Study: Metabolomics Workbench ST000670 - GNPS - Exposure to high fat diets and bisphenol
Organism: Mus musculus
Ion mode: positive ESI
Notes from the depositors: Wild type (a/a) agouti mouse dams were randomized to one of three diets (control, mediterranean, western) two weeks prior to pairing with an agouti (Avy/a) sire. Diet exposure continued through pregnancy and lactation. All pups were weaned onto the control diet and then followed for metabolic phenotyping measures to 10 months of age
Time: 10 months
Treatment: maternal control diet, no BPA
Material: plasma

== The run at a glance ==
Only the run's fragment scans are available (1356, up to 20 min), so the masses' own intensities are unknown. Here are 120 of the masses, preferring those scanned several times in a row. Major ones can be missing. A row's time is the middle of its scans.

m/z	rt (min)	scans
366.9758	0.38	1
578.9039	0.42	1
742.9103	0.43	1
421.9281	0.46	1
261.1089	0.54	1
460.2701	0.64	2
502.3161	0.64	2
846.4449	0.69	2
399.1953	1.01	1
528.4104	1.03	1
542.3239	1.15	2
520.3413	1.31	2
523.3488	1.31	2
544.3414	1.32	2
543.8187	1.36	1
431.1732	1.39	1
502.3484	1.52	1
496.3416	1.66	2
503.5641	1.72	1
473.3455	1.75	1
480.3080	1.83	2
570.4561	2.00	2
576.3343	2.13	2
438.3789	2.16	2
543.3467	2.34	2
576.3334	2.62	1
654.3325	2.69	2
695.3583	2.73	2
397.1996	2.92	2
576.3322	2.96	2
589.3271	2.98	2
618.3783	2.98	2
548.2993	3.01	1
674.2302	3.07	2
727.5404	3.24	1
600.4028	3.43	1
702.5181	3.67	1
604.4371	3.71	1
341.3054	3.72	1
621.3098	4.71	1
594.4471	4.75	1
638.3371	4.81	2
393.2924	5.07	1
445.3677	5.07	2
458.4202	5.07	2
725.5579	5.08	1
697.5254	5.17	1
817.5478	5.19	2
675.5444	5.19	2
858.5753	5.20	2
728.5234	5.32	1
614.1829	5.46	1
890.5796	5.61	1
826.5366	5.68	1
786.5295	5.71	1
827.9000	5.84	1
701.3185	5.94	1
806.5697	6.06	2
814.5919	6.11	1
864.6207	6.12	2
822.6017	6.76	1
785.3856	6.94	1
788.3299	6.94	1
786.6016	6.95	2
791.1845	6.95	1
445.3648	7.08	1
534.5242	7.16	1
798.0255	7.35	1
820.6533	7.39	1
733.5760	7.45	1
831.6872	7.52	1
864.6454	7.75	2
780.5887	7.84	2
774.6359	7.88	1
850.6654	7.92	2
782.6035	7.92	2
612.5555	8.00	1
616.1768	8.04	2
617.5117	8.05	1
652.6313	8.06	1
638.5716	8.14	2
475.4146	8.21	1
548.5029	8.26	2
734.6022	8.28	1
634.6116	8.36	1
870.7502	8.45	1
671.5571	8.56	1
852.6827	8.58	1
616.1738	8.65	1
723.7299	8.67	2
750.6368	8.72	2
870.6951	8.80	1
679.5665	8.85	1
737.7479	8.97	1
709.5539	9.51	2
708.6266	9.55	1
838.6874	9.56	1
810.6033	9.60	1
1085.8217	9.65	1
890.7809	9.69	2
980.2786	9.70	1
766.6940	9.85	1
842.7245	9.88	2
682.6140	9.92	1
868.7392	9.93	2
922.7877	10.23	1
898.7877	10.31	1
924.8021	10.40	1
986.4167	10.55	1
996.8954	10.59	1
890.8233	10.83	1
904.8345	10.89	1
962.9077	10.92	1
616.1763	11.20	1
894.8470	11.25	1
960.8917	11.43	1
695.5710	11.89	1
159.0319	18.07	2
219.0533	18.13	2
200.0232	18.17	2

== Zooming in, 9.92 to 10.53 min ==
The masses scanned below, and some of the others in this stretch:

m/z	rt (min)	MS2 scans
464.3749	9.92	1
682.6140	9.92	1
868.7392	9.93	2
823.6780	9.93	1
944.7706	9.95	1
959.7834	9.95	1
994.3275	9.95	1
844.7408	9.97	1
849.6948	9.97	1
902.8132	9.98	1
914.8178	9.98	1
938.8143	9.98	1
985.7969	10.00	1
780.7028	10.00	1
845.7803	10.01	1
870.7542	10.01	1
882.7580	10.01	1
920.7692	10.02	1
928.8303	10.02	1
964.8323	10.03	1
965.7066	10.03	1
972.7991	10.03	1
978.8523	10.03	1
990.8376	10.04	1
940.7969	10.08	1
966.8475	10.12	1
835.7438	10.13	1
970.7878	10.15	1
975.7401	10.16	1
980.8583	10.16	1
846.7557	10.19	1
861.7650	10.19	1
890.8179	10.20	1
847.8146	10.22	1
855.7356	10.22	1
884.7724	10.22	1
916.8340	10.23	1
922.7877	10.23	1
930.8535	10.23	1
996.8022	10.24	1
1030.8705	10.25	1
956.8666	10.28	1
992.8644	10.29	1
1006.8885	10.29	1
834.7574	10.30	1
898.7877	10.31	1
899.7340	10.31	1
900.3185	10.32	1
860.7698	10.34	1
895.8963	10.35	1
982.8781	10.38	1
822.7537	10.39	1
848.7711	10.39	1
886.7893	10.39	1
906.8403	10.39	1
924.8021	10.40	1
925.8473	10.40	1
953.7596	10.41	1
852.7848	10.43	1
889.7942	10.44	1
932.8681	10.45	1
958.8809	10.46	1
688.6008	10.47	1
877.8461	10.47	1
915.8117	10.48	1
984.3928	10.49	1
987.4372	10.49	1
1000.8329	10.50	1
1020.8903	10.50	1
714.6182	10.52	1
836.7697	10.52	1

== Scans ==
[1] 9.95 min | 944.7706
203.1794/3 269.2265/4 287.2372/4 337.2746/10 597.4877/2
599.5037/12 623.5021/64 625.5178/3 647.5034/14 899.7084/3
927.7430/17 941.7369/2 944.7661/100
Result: Level 3: TG 58:10 | C61H98O6 | [M+NH4]+.
Peaks:
m/z 944.7661 precursor
m/z 927.7430 C61H99O6+ (loss of NH3)
m/z 899.7084 C59H95O6+ (loss of C2H7N)
m/z 647.5034 C43H67O4+
m/z 623.5021 C41H67O4+
m/z 599.5037 C39H67O4+
m/z 337.2746 C21H37O3+
m/z 287.2372 C20H31O+
m/z 269.2265 C20H29+
m/z 203.1794 C15H23+

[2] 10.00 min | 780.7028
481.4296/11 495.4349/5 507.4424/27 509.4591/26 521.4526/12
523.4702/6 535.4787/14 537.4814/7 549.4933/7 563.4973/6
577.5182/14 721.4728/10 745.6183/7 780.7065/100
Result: C48H94NO6+; most likely C48H90O6 as [M+NH4]+. No structure assigned. This scan alone may not settle the call. (p = 0.77).
Peaks:
m/z 780.7065 precursor
m/z 577.5182 C37H69O4+
m/z 523.4702 C33H63O4+
m/z 521.4526 C33H61O4+
m/z 509.4591 C32H61O4+
m/z 507.4424 C32H59O4+

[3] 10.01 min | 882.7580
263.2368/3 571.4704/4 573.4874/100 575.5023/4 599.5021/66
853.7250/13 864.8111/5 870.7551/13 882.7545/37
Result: triacylglycerol; TG 53:6; C56H96O6; [M+NH4]+. Sum composition; the individual chains are not resolved.
Peaks:
m/z 882.7545 precursor
m/z 853.7250 C55H97O6+ (loss of CH3N)
m/z 599.5021 C39H67O4+
m/z 575.5023 C37H67O4+
m/z 573.4874 C37H65O4+

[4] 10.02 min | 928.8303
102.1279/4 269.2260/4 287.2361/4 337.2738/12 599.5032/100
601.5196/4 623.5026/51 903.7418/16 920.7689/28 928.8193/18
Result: Best ion formula, uncertain: C59H110NO6+.
Peaks:
m/z 599.5032 C39H67O4+
m/z 337.2738 C21H37O3+

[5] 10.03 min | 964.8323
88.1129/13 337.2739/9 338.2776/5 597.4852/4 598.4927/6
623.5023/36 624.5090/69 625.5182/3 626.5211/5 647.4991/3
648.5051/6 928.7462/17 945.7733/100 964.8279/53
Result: Best ion formula, uncertain: C62H110NO6+. (p = 0.80).
Peaks:
m/z 964.8279 precursor
m/z 623.5023 C41H67O4+
m/z 337.2739 C21H37O3+

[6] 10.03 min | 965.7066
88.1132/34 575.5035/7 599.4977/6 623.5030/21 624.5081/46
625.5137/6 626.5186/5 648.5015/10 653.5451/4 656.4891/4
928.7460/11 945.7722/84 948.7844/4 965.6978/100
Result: Appears at about the same time as scan 1, and the two masses fit one molecule, C61H98O6, as [M+NH4]+ there and [M+K]+ here. That would make the ion C61H98KO6+.

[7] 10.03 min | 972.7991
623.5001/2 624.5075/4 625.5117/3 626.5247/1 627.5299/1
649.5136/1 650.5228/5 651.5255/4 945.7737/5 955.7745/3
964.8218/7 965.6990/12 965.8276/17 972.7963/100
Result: Composition C63H106NO6+; not identified further.

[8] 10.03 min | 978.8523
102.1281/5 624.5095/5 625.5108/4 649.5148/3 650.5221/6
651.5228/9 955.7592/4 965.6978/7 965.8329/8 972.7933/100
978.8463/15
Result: Best ion formula, uncertain: C63H112NO6+. Much of the strong signal is not assigned to this ion.

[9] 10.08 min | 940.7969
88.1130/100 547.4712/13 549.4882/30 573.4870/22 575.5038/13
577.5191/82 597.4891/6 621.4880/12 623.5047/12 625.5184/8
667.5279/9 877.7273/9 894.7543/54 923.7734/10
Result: Neutral losses: C2H6O to 894.7543. Small ions: 88.1130 C5H14N+. No formula scored well. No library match.

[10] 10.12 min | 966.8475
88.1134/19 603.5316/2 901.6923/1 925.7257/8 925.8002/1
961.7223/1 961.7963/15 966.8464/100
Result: Best ion formula, uncertain: C62H112NO6+.

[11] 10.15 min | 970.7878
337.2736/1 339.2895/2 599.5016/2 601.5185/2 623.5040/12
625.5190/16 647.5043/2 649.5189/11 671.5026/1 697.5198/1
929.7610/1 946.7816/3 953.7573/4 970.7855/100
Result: Lipid: TG 60:11 (C63H100O6, [M+NH4]+). Only the total of carbons and double bonds is known.
Peaks:
m/z 970.7855 precursor
m/z 953.7573 C63H101O6+ (loss of NH3)
m/z 929.7610 C61H101O6+ (loss of C2H3N)
m/z 697.5198 C47H69O4+
m/z 671.5026 C45H67O4+
m/z 649.5189 C43H69O4+
m/z 647.5043 C43H67O4+
m/z 625.5190 C41H69O4+
m/z 623.5040 C41H67O4+
m/z 601.5185 C39H69O4+
m/z 599.5016 C39H67O4+
m/z 339.2895 C21H39O3+
m/z 337.2736 C21H37O3+

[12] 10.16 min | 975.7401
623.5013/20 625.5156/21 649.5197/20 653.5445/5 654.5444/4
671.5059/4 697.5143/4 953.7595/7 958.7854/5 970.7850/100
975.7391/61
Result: Elutes with scan 11, and together they fit one molecule, C63H100O6, as [M+NH4]+ there and [M+Na]+ here. The ion is then C63H100NaO6+.

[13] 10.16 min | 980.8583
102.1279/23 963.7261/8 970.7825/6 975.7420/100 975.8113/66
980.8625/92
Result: Best ion formula, uncertain: C63H114NO6+. This scan alone may not settle the call. Much of the strong signal is not assigned to this ion.

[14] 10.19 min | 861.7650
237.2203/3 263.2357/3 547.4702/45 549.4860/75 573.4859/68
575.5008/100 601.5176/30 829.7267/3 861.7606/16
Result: Best ion formula, uncertain: C53H101N2O6+. Another ion of the same compound would help confirm this. (p = 0.82)

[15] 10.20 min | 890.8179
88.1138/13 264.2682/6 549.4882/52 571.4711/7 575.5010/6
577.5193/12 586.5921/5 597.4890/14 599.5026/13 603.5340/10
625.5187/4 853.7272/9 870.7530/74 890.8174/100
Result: Best ion formula, uncertain: C56H108NO6+.

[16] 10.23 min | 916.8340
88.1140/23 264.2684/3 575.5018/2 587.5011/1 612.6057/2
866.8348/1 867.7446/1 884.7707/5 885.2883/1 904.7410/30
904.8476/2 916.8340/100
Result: Best ion formula, uncertain: C58H110NO6+. This scan alone may not settle the call.

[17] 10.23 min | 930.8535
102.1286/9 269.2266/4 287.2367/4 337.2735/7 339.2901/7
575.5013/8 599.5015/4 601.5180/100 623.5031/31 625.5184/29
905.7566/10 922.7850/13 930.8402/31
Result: Best ion formula, uncertain: C59H112NO6+. (p = 0.69).
Peaks:
m/z 930.8402 precursor
m/z 601.5180 C39H69O4+
m/z 575.5013 C37H67O4+
m/z 339.2901 C21H39O3+
m/z 337.2735 C21H37O3+
m/z 287.2367 C20H31O+

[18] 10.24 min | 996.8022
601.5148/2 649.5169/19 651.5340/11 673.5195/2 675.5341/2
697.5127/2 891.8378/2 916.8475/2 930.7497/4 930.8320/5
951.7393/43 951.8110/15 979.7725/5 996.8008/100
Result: Composition C65H106NO6+; not identified further. (p = 0.95). Likely class: Glycerolipids.
Peaks:
m/z 996.8008 precursor
m/z 979.7725 C65H103O6+ (loss of NH3)
m/z 951.7393 C63H99O6+ (loss of C2H7N)
m/z 930.7497 C60H100NO6+ (loss of C5H6)
m/z 673.5195 C45H69O4+
m/z 651.5340 C43H71O4+
m/z 649.5169 C43H69O4+
m/z 601.5148 C39H69O4+

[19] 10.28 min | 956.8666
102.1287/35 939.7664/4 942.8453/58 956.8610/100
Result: Best ion formula, uncertain: C61H114NO6+. (p = 0.86). Likely class: Glycerolipids. This scan alone may not settle the call.
Peaks:
m/z 956.8610 precursor
m/z 942.8453 C60H112NO6+ (loss of CH2)

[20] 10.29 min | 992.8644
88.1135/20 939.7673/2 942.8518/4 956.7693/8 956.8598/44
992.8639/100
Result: Best ion formula, uncertain: C64H114NO6+. This scan alone may not settle the call.

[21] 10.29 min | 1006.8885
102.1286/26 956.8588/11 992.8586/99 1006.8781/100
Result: Best ion formula, uncertain: C65H116NO6+. This scan alone may not settle the call. (p = 0.73).
Peaks:
m/z 1006.8781 precursor
m/z 992.8586 C64H114NO6+ (loss of CH2)
m/z 956.8588 C61H114NO6+ (loss of C4H2)

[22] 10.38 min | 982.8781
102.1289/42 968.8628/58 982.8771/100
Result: Best ion formula, uncertain: C63H116NO6+. This scan alone may not settle the call. (p = 0.84).
Peaks:
m/z 982.8771 precursor
m/z 968.8628 C62H114NO6+ (loss of CH2)

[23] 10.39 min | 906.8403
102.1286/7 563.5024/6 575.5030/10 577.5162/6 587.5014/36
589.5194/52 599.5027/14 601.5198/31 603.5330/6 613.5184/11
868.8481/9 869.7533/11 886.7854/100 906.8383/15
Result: Best ion formula, uncertain: C57H112NO6+. Much of the strong signal is not assigned to this ion.

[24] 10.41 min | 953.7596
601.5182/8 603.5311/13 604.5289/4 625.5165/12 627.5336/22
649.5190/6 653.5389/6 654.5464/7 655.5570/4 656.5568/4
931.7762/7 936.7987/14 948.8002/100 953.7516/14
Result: Best ion formula, uncertain: C61H102NaO6+.

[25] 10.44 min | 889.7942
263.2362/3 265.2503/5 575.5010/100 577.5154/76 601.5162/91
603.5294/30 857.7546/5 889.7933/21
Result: Composition C55H105N2O6+; not identified further. Another ion of the same compound would help confirm this. (p = 0.93).
Peaks:
m/z 889.7933 precursor
m/z 603.5294 C34H71N2O6+

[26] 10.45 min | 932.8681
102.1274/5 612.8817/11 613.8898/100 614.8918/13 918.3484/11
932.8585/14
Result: Best ion formula, uncertain: C59H114NO6+. This scan alone may not settle the call. Much of the strong signal is not assigned to this ion.

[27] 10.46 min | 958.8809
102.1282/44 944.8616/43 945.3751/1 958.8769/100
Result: Best ion formula, uncertain: C61H116NO6+. (p = 0.62).
Peaks:
m/z 958.8769 precursor
m/z 944.8616 C60H114NO6+ (loss of CH2)

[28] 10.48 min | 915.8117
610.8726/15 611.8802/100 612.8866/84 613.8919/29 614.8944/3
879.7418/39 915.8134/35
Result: Best ion formula, uncertain: C57H107N2O6+. Another ion of the same compound would help confirm this. Much of the strong signal is not assigned to this ion.

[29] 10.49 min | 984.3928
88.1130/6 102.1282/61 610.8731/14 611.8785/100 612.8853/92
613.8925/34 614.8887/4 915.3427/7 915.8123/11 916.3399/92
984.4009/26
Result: Small ions: 102.1282 C6H16N+, 88.1130 C5H14N+. No formula scored well. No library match.

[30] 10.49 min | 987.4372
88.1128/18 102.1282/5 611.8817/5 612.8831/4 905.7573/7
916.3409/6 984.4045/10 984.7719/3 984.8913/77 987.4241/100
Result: Small ions: 102.1282 C6H16N+, 88.1128 C5H14N+. No formula scored well. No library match.

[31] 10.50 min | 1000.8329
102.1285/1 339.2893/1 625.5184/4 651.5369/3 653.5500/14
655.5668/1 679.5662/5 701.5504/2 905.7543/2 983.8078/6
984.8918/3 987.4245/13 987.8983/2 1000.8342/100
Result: triacylglycerol; TG 62:10; C65H106O6; [M+NH4]+. Sum composition; the individual chains are not resolved.
Peaks:
m/z 1000.8342 precursor
m/z 983.8078 C65H107O6+ (loss of NH3)
m/z 905.7543 C59H101O6+ (loss of C6H9N)
m/z 701.5504 C47H73O4+
m/z 679.5662 C45H75O4+
m/z 655.5668 C43H75O4+
m/z 653.5500 C43H73O4+
m/z 651.5369 C43H71O4+
m/z 625.5184 C41H69O4+
m/z 339.2893 C21H39O3+
m/z 102.1285 C6H16N+

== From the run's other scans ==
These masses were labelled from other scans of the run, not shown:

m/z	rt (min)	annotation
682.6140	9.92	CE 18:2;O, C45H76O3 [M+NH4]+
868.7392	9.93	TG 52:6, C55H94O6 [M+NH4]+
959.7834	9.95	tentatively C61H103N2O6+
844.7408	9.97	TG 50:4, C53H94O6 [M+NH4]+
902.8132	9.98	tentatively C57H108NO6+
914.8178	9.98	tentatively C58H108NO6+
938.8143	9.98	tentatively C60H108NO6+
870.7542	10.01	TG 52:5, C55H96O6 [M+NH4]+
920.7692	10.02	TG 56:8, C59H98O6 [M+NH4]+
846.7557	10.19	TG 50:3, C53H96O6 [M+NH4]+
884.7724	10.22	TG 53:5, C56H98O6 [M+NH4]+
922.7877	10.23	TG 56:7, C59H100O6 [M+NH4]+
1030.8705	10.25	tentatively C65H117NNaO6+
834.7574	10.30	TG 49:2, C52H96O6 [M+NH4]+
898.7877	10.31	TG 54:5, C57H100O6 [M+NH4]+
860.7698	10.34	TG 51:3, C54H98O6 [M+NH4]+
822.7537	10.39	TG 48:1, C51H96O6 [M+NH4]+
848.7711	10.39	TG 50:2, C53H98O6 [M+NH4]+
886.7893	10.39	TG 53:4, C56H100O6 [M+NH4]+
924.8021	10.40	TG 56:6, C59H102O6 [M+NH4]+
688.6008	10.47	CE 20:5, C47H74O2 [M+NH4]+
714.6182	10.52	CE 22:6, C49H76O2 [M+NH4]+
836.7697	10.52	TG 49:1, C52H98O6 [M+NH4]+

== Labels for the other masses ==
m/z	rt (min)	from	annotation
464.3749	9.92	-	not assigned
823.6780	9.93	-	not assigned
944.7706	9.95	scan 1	TG 58:10, C61H98O6 [M+NH4]+
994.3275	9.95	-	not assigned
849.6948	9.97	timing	probably [M+Na]+ of the molecule that gives 844.7408 (TG 50:4)
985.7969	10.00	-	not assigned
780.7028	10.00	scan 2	probably C48H90O6 [M+NH4]+
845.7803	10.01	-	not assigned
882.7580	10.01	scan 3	TG 53:6, C56H96O6 [M+NH4]+
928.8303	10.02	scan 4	tentatively C59H110NO6+
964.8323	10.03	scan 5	tentatively C62H110NO6+
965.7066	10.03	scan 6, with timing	probably [M+K]+ of the molecule that gives 944.7706 (TG 58:10)
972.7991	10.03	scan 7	probably C63H106NO6+
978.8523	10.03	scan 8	tentatively C63H112NO6+ (the spectrum may be mixed)
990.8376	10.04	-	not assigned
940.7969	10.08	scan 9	not assigned
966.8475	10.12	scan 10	tentatively C62H112NO6+
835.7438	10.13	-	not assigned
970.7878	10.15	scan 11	TG 60:11, C63H100O6 [M+NH4]+
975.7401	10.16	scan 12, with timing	probably [M+Na]+ of the molecule that gives 970.7878 (TG 60:11)
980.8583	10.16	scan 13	tentatively C63H114NO6+ (the spectrum may be mixed)
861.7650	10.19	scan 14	tentatively C53H101N2O6+
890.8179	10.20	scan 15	tentatively C56H108NO6+
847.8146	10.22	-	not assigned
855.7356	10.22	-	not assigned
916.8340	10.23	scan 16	tentatively C58H110NO6+
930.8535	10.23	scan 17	tentatively C59H112NO6+
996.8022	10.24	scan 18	C65H106NO6+
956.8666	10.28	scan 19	tentatively C61H114NO6+
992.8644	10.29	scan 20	tentatively C64H114NO6+
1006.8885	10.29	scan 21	tentatively C65H116NO6+
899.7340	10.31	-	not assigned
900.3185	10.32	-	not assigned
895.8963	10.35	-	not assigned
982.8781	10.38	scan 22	tentatively C63H116NO6+
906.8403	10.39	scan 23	tentatively C57H112NO6+ (the spectrum may be mixed)
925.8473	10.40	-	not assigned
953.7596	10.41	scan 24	tentatively C61H102NaO6+
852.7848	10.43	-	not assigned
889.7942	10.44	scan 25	probably C55H105N2O6+
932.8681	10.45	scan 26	tentatively C59H114NO6+ (the spectrum may be mixed)
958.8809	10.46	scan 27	tentatively C61H116NO6+
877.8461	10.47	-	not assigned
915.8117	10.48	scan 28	tentatively C57H107N2O6+ (the spectrum may be mixed)
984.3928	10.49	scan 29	not assigned
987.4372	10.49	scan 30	not assigned
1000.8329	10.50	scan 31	TG 62:10, C65H106O6 [M+NH4]+
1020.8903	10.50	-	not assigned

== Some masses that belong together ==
- At 9.95 min, 2 masses probably come from one molecule, TG 58:10 (C61H98O6): 944.7706 [M+NH4]+ and 965.7066 [M+K]+.
- At 9.97 min, 2 masses probably come from one molecule, TG 50:4 (C53H94O6): 844.7408 [M+NH4]+ and 849.6948 [M+Na]+.
- At 10.15 min, 2 masses probably come from one molecule, TG 60:11 (C63H100O6): 970.7878 [M+NH4]+ and 975.7401 [M+Na]+.